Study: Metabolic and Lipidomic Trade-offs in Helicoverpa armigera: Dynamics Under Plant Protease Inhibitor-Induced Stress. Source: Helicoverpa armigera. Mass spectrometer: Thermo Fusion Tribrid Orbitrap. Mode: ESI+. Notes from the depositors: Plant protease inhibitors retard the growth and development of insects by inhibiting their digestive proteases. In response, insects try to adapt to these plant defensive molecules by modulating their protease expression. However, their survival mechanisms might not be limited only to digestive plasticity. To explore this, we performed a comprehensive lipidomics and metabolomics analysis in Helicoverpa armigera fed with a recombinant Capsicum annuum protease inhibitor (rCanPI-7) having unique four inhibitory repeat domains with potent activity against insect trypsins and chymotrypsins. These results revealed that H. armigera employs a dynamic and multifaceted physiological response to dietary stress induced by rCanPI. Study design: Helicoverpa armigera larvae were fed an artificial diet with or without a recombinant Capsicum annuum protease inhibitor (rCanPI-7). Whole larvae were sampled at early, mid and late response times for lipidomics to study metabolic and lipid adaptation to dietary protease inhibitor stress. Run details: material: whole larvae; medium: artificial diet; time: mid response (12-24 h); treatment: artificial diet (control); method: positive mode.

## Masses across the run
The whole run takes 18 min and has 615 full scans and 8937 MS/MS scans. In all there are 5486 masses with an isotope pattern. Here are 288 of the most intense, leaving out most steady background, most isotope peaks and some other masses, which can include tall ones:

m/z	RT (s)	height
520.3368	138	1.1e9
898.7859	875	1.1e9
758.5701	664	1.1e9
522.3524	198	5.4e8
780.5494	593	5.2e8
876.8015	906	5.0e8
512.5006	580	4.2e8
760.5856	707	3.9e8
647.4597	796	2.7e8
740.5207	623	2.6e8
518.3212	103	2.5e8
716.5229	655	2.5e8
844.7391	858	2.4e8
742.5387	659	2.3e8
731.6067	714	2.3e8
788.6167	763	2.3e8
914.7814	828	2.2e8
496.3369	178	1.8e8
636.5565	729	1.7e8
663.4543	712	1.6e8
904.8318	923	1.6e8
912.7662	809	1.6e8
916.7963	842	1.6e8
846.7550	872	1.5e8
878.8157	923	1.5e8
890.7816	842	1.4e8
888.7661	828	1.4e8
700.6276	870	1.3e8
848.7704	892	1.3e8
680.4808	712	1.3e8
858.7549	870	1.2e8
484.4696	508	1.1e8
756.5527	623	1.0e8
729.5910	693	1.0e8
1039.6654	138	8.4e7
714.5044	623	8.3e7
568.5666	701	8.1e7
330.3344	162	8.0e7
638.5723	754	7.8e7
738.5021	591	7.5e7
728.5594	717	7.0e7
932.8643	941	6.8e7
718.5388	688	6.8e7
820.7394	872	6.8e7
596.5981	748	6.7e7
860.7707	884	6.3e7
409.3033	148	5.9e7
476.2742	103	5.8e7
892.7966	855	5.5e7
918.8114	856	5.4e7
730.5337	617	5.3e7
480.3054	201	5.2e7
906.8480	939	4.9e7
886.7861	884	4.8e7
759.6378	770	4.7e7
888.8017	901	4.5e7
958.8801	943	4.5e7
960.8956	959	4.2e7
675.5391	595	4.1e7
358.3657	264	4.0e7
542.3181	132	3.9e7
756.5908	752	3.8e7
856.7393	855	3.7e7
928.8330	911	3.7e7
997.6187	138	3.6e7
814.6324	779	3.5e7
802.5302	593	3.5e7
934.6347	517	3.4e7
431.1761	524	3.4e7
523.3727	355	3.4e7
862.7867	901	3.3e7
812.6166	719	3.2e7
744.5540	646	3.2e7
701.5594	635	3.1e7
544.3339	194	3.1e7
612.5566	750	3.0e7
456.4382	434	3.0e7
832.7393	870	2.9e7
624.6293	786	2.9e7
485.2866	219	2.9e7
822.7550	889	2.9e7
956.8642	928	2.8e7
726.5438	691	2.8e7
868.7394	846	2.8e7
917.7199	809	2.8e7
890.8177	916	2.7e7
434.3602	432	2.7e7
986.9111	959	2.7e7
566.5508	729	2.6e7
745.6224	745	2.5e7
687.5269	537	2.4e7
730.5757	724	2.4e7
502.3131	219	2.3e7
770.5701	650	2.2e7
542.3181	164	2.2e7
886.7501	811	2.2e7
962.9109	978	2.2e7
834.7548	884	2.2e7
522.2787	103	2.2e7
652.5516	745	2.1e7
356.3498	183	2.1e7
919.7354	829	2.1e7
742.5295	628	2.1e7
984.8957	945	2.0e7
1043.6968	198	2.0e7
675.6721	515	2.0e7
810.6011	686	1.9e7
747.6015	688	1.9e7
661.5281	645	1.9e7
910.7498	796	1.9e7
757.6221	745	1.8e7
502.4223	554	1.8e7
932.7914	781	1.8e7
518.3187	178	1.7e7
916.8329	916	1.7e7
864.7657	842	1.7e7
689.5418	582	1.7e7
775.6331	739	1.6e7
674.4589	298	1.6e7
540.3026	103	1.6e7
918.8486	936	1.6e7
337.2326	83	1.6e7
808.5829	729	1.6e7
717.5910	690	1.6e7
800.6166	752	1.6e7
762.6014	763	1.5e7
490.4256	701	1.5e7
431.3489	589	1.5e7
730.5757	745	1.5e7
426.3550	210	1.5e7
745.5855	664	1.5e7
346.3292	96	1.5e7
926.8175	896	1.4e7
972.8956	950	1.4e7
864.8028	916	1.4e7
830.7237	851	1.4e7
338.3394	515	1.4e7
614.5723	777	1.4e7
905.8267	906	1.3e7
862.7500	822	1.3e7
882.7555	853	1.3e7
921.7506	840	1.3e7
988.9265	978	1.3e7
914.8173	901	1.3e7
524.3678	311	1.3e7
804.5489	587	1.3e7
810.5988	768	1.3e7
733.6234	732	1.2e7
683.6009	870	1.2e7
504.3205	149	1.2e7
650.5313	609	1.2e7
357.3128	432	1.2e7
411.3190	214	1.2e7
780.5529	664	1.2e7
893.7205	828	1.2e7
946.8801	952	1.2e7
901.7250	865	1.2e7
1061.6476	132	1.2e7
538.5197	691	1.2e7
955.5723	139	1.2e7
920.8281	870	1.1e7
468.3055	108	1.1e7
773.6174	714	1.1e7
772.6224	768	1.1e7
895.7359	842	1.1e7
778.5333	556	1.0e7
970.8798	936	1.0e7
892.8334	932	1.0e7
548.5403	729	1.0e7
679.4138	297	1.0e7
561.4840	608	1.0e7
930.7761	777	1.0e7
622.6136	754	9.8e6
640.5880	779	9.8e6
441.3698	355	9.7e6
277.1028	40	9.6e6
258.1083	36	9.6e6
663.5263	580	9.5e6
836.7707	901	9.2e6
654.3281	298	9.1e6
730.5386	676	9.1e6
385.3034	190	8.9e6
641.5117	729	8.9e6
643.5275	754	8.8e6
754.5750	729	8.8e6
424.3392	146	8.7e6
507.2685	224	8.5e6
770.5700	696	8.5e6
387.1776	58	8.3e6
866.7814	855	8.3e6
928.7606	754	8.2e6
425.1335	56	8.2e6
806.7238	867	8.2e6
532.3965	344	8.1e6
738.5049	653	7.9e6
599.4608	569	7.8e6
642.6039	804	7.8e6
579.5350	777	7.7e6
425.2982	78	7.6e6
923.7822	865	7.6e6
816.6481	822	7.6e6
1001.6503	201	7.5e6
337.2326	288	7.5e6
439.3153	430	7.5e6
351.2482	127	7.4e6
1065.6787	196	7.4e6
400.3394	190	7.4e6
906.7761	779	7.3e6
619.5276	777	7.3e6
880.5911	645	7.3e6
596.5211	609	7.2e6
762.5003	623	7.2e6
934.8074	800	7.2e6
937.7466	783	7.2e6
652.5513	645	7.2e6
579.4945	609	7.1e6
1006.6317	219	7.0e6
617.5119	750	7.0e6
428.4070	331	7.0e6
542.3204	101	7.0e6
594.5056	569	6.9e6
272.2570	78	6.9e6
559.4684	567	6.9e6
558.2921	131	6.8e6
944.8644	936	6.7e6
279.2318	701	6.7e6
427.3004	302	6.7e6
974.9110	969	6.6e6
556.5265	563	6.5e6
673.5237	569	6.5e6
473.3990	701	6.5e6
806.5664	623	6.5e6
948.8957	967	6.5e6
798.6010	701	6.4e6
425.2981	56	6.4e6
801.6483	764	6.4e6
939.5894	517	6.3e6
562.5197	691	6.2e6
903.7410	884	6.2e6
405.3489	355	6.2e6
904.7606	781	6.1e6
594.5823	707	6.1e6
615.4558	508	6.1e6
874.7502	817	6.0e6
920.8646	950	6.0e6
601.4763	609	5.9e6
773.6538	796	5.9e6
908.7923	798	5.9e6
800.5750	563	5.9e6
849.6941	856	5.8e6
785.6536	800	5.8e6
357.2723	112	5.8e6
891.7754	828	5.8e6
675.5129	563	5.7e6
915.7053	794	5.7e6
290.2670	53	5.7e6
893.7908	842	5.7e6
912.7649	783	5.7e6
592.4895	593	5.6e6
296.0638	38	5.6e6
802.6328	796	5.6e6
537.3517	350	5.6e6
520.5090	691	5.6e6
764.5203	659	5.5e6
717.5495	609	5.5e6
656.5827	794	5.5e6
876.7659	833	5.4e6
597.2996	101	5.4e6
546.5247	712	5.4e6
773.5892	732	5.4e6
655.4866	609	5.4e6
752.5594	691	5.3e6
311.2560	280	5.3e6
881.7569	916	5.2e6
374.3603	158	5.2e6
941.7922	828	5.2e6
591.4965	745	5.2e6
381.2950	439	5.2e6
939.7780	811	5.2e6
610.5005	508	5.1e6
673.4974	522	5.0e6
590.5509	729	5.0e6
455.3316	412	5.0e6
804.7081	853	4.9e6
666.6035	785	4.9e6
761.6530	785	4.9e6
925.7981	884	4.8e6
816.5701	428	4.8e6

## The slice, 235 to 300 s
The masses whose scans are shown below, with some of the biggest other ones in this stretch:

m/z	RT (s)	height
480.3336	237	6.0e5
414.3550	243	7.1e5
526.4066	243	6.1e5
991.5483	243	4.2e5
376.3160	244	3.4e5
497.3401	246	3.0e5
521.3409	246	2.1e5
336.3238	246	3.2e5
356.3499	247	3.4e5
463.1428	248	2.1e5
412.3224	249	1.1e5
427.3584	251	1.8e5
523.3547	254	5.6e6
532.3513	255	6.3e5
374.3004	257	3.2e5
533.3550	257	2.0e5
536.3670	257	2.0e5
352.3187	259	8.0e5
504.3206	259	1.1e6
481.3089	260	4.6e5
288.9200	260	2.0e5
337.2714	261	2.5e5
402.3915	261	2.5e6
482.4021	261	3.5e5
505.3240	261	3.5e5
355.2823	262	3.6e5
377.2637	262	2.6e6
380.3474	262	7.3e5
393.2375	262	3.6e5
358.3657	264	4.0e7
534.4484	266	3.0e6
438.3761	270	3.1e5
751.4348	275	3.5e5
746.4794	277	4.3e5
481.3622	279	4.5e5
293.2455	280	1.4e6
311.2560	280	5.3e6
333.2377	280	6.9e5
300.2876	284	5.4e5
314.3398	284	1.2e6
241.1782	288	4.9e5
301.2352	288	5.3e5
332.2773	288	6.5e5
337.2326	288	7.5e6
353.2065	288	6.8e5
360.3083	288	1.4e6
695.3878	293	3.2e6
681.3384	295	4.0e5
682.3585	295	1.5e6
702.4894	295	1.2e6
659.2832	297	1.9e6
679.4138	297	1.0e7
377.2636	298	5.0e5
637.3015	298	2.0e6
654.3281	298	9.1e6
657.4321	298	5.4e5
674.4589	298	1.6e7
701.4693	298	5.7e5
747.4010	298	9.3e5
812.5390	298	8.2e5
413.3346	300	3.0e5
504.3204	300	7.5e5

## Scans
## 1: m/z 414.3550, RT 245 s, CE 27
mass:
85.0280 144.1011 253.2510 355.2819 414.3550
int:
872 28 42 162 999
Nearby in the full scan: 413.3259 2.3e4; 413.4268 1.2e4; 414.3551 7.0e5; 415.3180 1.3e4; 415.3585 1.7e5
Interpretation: Ion formula C24H48NO4+; adduct and structure open.
Assigned peaks: 414.3550 C24H48NO4+ precursor | 355.2819 C21H39O4+ (C3H9N lost) | 253.2510 C17H33O+ | 85.0280 C4H5O2+

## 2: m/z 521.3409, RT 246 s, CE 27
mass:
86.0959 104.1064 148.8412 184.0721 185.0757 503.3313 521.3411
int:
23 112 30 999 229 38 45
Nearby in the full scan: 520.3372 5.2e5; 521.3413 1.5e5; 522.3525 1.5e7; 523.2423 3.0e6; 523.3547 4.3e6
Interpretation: A weak lead: LPC 18:2, C26H50NO7P, [M+H]+. What was isolated is the M+1 isotope of that ion.

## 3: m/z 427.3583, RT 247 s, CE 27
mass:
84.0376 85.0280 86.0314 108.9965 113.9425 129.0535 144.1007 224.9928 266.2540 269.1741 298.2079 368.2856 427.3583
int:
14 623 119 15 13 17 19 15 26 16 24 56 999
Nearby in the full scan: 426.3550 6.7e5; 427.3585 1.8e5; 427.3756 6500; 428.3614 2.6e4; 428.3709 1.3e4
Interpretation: Ion formula probably C25H48NO4+. What was isolated is the M+1 isotope of that ion.

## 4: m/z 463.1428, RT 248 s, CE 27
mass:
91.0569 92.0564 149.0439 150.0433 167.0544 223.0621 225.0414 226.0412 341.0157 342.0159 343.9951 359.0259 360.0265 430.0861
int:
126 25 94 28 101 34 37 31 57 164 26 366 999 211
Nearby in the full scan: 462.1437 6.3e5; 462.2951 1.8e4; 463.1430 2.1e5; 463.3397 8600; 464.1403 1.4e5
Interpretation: Reads as siloxane background ion. A better scan would help confirm this.

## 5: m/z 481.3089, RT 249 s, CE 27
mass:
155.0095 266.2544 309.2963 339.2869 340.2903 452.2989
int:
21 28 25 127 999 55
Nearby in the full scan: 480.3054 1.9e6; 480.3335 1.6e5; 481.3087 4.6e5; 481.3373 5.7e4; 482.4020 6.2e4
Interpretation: Ion formula C23H47NO7P+; adduct and structure open. What was isolated is the M+1 isotope of that ion.

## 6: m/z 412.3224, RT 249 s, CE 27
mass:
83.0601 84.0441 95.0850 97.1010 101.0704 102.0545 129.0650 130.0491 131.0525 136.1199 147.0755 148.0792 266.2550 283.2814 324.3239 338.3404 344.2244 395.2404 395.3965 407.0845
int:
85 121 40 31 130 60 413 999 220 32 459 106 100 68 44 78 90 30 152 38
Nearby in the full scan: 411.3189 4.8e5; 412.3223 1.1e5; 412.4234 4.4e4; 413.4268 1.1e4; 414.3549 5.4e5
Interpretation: Ion formula C27H42NO2+; adduct and structure open. Possibly formed in the source. Much of the strong signal is not assigned to this ion.

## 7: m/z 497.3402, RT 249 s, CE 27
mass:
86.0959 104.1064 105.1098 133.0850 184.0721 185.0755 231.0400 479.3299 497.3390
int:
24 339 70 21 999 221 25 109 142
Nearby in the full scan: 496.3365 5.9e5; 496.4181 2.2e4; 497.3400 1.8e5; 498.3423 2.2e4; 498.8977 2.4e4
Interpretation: Ion formula probably C24H51NO7P+. What was isolated is the M+1 isotope of that ion.

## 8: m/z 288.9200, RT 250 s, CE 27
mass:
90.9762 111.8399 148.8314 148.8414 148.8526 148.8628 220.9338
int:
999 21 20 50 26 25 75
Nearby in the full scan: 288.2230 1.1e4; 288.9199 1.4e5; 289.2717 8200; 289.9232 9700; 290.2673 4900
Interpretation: Reads as inorganic or metal-containing ion.

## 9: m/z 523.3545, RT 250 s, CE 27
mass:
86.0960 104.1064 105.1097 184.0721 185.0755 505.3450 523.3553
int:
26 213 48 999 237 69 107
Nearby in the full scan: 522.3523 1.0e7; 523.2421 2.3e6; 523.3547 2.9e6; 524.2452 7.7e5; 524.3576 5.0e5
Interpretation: Ion formula probably C26H53NO7P+. Class: Glycerophospholipids. What was isolated is the M+1 isotope of that ion.

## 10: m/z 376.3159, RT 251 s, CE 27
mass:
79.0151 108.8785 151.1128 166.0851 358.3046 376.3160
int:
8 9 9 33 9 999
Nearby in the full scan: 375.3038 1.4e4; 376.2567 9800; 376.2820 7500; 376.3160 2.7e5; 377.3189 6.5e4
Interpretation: Ion formula probably C22H43NNaO2+. Another ion of the same compound would help confirm this.

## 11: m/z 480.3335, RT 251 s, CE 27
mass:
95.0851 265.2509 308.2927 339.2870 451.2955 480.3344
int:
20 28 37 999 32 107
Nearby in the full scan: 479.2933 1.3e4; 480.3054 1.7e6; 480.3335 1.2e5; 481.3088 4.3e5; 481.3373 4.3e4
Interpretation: Formula candidates: C27H46NO6+, score 0.52. The first would be C27H45NO6 as [M+H]+. The spectrum may be mixed.

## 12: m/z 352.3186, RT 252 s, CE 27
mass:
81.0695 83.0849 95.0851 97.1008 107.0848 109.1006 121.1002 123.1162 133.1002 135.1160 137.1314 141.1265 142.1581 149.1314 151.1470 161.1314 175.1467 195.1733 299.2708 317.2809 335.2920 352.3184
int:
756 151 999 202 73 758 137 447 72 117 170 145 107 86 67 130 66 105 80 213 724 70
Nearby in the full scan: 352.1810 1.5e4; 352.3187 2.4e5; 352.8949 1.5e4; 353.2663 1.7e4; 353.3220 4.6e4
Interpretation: Likely formula C22H38O2 ([M+NH4]+, ion C22H42NO2+).
Assigned peaks: 352.3184 C22H42NO2+ precursor | 335.2920 C22H39O2+ (NH3 lost) | 317.2809 C22H37O+ (H2O + NH3 lost) | 299.2708 C22H35+ (2 H2O + NH3 lost) | 195.1733 C13H23O+ | 175.1467 C13H19+ | 161.1314 C12H17+ | 151.1470 C11H19+ | 149.1314 C11H17+ | 141.1265 C9H17O+ | 137.1314 C10H17+ | 135.1160 C10H15+ | 133.1002 C10H13+ | 123.1162 C9H15+ | 121.1002 C9H13+ | 109.1006 C8H13+ | 107.0848 C8H11+ | 97.1008 C7H13+ | 95.0851 C7H11+ | 83.0849 C6H11+ | 81.0695 C6H9+

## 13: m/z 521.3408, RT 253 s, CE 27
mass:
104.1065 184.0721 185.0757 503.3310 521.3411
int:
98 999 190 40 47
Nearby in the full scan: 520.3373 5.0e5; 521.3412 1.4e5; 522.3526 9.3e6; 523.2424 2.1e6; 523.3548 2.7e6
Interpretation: A weak lead: LPC 18:2, C26H50NO7P, [M+H]+. What was isolated is the M+1 isotope of that ion.

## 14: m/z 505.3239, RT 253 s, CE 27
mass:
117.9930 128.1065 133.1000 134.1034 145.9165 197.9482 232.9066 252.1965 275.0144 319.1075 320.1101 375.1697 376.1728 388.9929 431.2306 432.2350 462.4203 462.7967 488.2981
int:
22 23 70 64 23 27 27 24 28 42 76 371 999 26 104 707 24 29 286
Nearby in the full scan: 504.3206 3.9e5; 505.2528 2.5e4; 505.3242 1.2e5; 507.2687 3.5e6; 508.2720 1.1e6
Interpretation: Ion formula probably C29H47NO4P+. What was isolated is the M+1 isotope of that ion.

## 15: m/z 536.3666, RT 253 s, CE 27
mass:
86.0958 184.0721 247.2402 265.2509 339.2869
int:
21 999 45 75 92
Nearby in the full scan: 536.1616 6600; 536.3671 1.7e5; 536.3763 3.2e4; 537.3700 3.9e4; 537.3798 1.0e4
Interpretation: Likely formula C27H54NO7P ([M+H]+, ion C27H55NO7P+). Class: Glycerophospholipids.
Assigned peaks: 339.2869 C21H39O3+ | 265.2509 C18H33O+ | 247.2402 C18H31+ | 184.0721 C5H15NO4P+

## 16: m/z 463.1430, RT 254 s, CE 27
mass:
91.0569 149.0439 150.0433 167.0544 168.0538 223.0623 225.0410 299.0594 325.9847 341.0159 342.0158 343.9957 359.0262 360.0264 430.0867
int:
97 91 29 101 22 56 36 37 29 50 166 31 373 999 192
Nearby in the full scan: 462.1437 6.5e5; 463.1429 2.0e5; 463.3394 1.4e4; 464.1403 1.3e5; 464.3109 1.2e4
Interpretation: Reads as siloxane background ion. A better scan would help confirm this.

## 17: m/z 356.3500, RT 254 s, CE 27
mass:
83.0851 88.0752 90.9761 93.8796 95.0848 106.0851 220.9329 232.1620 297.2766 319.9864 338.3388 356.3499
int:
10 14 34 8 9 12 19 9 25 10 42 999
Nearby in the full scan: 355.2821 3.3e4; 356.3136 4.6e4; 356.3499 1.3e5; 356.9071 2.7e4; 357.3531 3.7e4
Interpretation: Ion formula probably C22H46NO2+.
Assigned peaks: 356.3499 C22H46NO2+ precursor | 338.3388 C22H44NO+ (H2O lost) | 297.2766 C19H37O2+ (C3H9N lost) | 95.0848 C7H11+ | 83.0851 C6H11+

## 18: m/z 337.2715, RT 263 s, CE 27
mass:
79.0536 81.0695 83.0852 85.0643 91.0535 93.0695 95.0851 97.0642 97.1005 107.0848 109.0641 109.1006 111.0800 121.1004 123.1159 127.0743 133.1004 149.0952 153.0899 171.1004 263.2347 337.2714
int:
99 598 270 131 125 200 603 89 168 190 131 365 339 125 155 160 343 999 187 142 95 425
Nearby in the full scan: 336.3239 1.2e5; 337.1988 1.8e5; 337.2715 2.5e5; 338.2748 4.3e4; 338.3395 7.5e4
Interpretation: Ion formula C21H37O3+; adduct and structure open.
Assigned peaks: 337.2714 C21H37O3+ precursor | 263.2347 C18H31O+ (C3H6O2 lost) | 171.1004 C9H15O3+ | 153.0899 C9H13O2+ | 149.0952 C10H13O+ | 133.1004 C10H13+ | 127.0743 C7H11O2+ | 123.1159 C9H15+ | 121.1004 C9H13+ | 111.0800 C7H11O+ | 109.1006 C8H13+ | 109.0641 C7H9O+ | 107.0848 C8H11+ | 97.1005 C7H13+ | 97.0642 C6H9O+ | 95.0851 C7H11+ | 93.0695 C7H9+ | 91.0535 C7H7+ | 85.0643 C5H9O+ | 83.0852 C6H11+ | 81.0695 C6H9+ | 79.0536 C6H7+

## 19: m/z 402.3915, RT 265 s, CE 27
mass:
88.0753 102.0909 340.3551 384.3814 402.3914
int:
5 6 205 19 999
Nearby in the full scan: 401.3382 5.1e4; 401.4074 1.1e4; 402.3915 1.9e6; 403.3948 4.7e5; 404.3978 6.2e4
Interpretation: Likely formula C24H51NO3 ([M+H]+, ion C24H52NO3+).
Ranked candidates for C24H51NO3 [M+H]+: 49% 2-[2-(2-hydroxyethoxy)ethyl-octadecylamino]ethanol, CCCCCCCCCCCCCCCCCCN(CCO)CCOCCO | 51% none of these
Assigned peaks: 402.3914 C24H52NO3+ precursor | 384.3814 C24H50NO2+ (H2O lost) | 340.3551 C22H46NO+ (C2H6O2 lost)

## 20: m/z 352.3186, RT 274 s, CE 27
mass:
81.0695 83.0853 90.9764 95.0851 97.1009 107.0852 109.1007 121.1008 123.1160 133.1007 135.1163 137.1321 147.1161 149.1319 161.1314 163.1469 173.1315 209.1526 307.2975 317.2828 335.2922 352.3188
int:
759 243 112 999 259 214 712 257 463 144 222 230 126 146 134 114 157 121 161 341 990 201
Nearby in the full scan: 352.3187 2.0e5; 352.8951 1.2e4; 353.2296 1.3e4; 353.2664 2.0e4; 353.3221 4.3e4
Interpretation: A weak lead: FA 22:3, C22H38O2, [M+NH4]+.
Assigned peaks: 352.3188 C22H42NO2+ precursor | 335.2922 C22H39O2+ (NH3 lost) | 317.2828 C22H37O+ (H2O + NH3 lost) | 307.2975 C21H39O+ (CH3NO lost) | 209.1526 C13H21O2+ | 173.1315 C13H17+ | 163.1469 C12H19+ | 161.1314 C12H17+ | 149.1319 C11H17+ | 147.1161 C11H15+ | 137.1321 C10H17+ | 135.1163 C10H15+ | 133.1007 C10H13+ | 123.1160 C9H15+ | 121.1008 C9H13+ | 109.1007 C8H13+ | 107.0852 C8H11+ | 97.1009 C7H13+ | 95.0851 C7H11+ | 83.0853 C6H11+ | 81.0695 C6H9+

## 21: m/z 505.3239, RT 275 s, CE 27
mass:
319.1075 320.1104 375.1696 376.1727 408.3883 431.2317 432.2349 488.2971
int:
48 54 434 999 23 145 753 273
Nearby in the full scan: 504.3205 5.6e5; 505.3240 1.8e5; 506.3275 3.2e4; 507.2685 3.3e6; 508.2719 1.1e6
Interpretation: Ion formula probably C29H47NO4P+. What was isolated is the M+1 isotope of that ion.

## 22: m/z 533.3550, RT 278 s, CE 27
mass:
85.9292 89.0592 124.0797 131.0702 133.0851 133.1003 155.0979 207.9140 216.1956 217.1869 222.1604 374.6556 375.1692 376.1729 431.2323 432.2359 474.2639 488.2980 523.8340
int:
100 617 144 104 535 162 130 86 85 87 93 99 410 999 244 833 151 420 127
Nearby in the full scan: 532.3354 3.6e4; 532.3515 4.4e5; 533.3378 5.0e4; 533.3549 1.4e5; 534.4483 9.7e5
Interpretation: By mass alone: 133.1003 C10H13+, 131.0702 C6H11O3+, 89.0592 C4H9O2+.

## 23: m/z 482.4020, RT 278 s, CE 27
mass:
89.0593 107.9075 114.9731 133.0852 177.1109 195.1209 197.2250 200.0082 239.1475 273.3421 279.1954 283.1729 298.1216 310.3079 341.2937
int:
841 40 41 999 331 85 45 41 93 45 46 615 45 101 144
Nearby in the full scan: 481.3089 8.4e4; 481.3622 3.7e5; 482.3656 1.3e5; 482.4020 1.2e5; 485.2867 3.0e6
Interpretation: Likely formula C25H52O7 ([M+NH4]+, ion C25H56NO7+). The spectrum may be mixed.
Ranked candidates for C25H52O7 [M+NH4]+: 13% CCCCCCCCCCCCCOCCOCCOCCOCCOCCOCCO | 7% CCCCCCCCCCCC(C)OCCOCCOCCOCCOCCOCCO (in silico) | 80% none of these
Assigned peaks: 283.1729 C12H27O7+ | 239.1475 C10H23O6+ | 197.2250 C14H29+ | 195.1209 C8H19O5+

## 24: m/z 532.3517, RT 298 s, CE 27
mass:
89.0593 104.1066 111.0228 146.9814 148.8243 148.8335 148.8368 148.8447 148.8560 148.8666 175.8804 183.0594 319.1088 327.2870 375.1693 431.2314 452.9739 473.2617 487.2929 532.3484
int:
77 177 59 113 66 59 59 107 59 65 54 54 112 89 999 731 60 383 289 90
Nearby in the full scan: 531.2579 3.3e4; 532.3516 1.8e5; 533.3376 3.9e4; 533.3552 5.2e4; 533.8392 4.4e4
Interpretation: Ion formula probably C31H48NO6+. What was isolated is the M+2 isotope of that ion.

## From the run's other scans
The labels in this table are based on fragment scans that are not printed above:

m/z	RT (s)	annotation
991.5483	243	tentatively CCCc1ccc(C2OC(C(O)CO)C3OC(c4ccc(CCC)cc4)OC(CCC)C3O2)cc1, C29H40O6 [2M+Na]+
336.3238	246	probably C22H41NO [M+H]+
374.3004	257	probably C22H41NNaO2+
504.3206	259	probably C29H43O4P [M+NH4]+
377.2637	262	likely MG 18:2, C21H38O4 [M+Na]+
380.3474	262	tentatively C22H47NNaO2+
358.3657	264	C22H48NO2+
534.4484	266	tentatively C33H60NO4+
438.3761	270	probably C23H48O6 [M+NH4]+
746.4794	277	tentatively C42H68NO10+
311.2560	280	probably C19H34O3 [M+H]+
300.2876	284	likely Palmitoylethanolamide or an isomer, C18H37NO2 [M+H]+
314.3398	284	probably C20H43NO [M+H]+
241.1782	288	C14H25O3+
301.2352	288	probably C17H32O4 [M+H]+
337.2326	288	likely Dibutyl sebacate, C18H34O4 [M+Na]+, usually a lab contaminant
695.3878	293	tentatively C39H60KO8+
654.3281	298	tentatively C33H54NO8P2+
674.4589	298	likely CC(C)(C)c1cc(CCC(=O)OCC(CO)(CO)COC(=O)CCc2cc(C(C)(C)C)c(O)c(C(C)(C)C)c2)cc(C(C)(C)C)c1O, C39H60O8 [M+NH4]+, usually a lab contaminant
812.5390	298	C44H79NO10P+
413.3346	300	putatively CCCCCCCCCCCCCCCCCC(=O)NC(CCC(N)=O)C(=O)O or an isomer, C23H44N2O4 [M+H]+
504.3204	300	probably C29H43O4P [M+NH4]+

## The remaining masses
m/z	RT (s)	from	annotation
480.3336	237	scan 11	not assigned
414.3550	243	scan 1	C24H48NO4+
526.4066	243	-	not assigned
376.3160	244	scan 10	tentatively C22H43NNaO2+
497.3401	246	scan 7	perhaps an isotope peak of C24H51NO7P+
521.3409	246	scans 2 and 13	perhaps an isotope peak of C26H51NO7P+
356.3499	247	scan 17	tentatively C22H46NO2+
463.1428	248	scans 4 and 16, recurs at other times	probably a siloxane background ion (perhaps background, or a peak's tail)
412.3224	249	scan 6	probably C27H42NO2+ (the spectrum may be mixed)
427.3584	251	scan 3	perhaps an isotope peak of C25H48NO4+
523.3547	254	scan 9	perhaps an isotope peak of C26H53NO7P+
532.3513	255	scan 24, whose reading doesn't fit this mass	not assigned
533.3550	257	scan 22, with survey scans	probably an isotope peak of 532.3513
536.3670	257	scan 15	probably C27H54NO7P [M+H]+
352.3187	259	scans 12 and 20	tentatively FA 22:3, C22H38O2 [M+NH4]+
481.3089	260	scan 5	perhaps an isotope peak of C23H47NO7P+
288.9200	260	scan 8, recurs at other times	probably an inorganic or metal-containing ion (perhaps background, or a peak's tail)
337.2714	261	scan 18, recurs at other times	C21H37O3+ (perhaps background, or a peak's tail)
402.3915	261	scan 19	probably C24H51NO3 [M+H]+
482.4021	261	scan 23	probably C25H52O7 [M+NH4]+ (the spectrum may be mixed)
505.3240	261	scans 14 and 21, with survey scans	probably an isotope peak of 504.3206
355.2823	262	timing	probably [M+H]+ of the molecule that gives 377.2637 (likely MG 18:2)
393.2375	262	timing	probably [M+K]+ of the molecule that gives 377.2637 (likely MG 18:2)
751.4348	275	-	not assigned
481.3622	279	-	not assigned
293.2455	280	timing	probably [M+H-H2O]+ of the molecule that gives 311.2560 (C19H34O3)
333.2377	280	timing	probably [M+Na]+ of the molecule that gives 311.2560 (C19H34O3)
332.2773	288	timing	probably [M+NH4]+ of the molecule that gives 337.2326 (likely Dibutyl sebacate), usually a lab contaminant
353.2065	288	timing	probably [M+K]+ of the molecule that gives 337.2326 (likely Dibutyl sebacate), usually a lab contaminant
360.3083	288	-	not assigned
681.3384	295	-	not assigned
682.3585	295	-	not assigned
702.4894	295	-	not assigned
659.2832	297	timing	probably [M+Na]+ of the molecule that gives 654.3281 (tentatively C33H50O8P2)
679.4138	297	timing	probably [M+Na]+ of the molecule that gives 674.4589 (C39H60O8), usually a lab contaminant
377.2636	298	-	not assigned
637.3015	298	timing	probably [M+H]+ of the molecule that gives 654.3281 (tentatively C33H50O8P2)
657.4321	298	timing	probably [M+H]+ of the molecule that gives 674.4589 (C39H60O8), usually a lab contaminant
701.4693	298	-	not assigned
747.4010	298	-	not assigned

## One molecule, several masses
- At 262 s, 3 masses probably come from one molecule, likely MG 18:2 (C21H38O4): 377.2637 [M+Na]+, 355.2823 [M+H]+ and 393.2375 [M+K]+.
- At 280 s, 3 masses probably come from one molecule, C19H34O3: 311.2560 [M+H]+, 333.2377 [M+Na]+ and 293.2455 [M+H-H2O]+.
- At 288 s, 3 masses probably come from one molecule, likely Dibutyl sebacate (C18H34O4), usually a lab contaminant: 337.2326 [M+Na]+, 332.2773 [M+NH4]+ and 353.2065 [M+K]+.
- At 298 s, 3 masses probably come from one molecule, likely CC(C)(C)c1cc(CCC(=O)OCC(CO)(CO)COC(=O)CCc2cc(C(C)(C)C)c(O)c(C(C)(C)C)c2)cc(C(C)(C)C)c1O (C39H60O8), usually a lab contaminant: 674.4589 [M+NH4]+, 657.4321 [M+H]+ and 679.4138 [M+Na]+.
- At 298 s, 3 masses probably come from one molecule, C33H50O8P2: 654.3281 [M+NH4]+, 637.3015 [M+H]+ and 659.2832 [M+Na]+.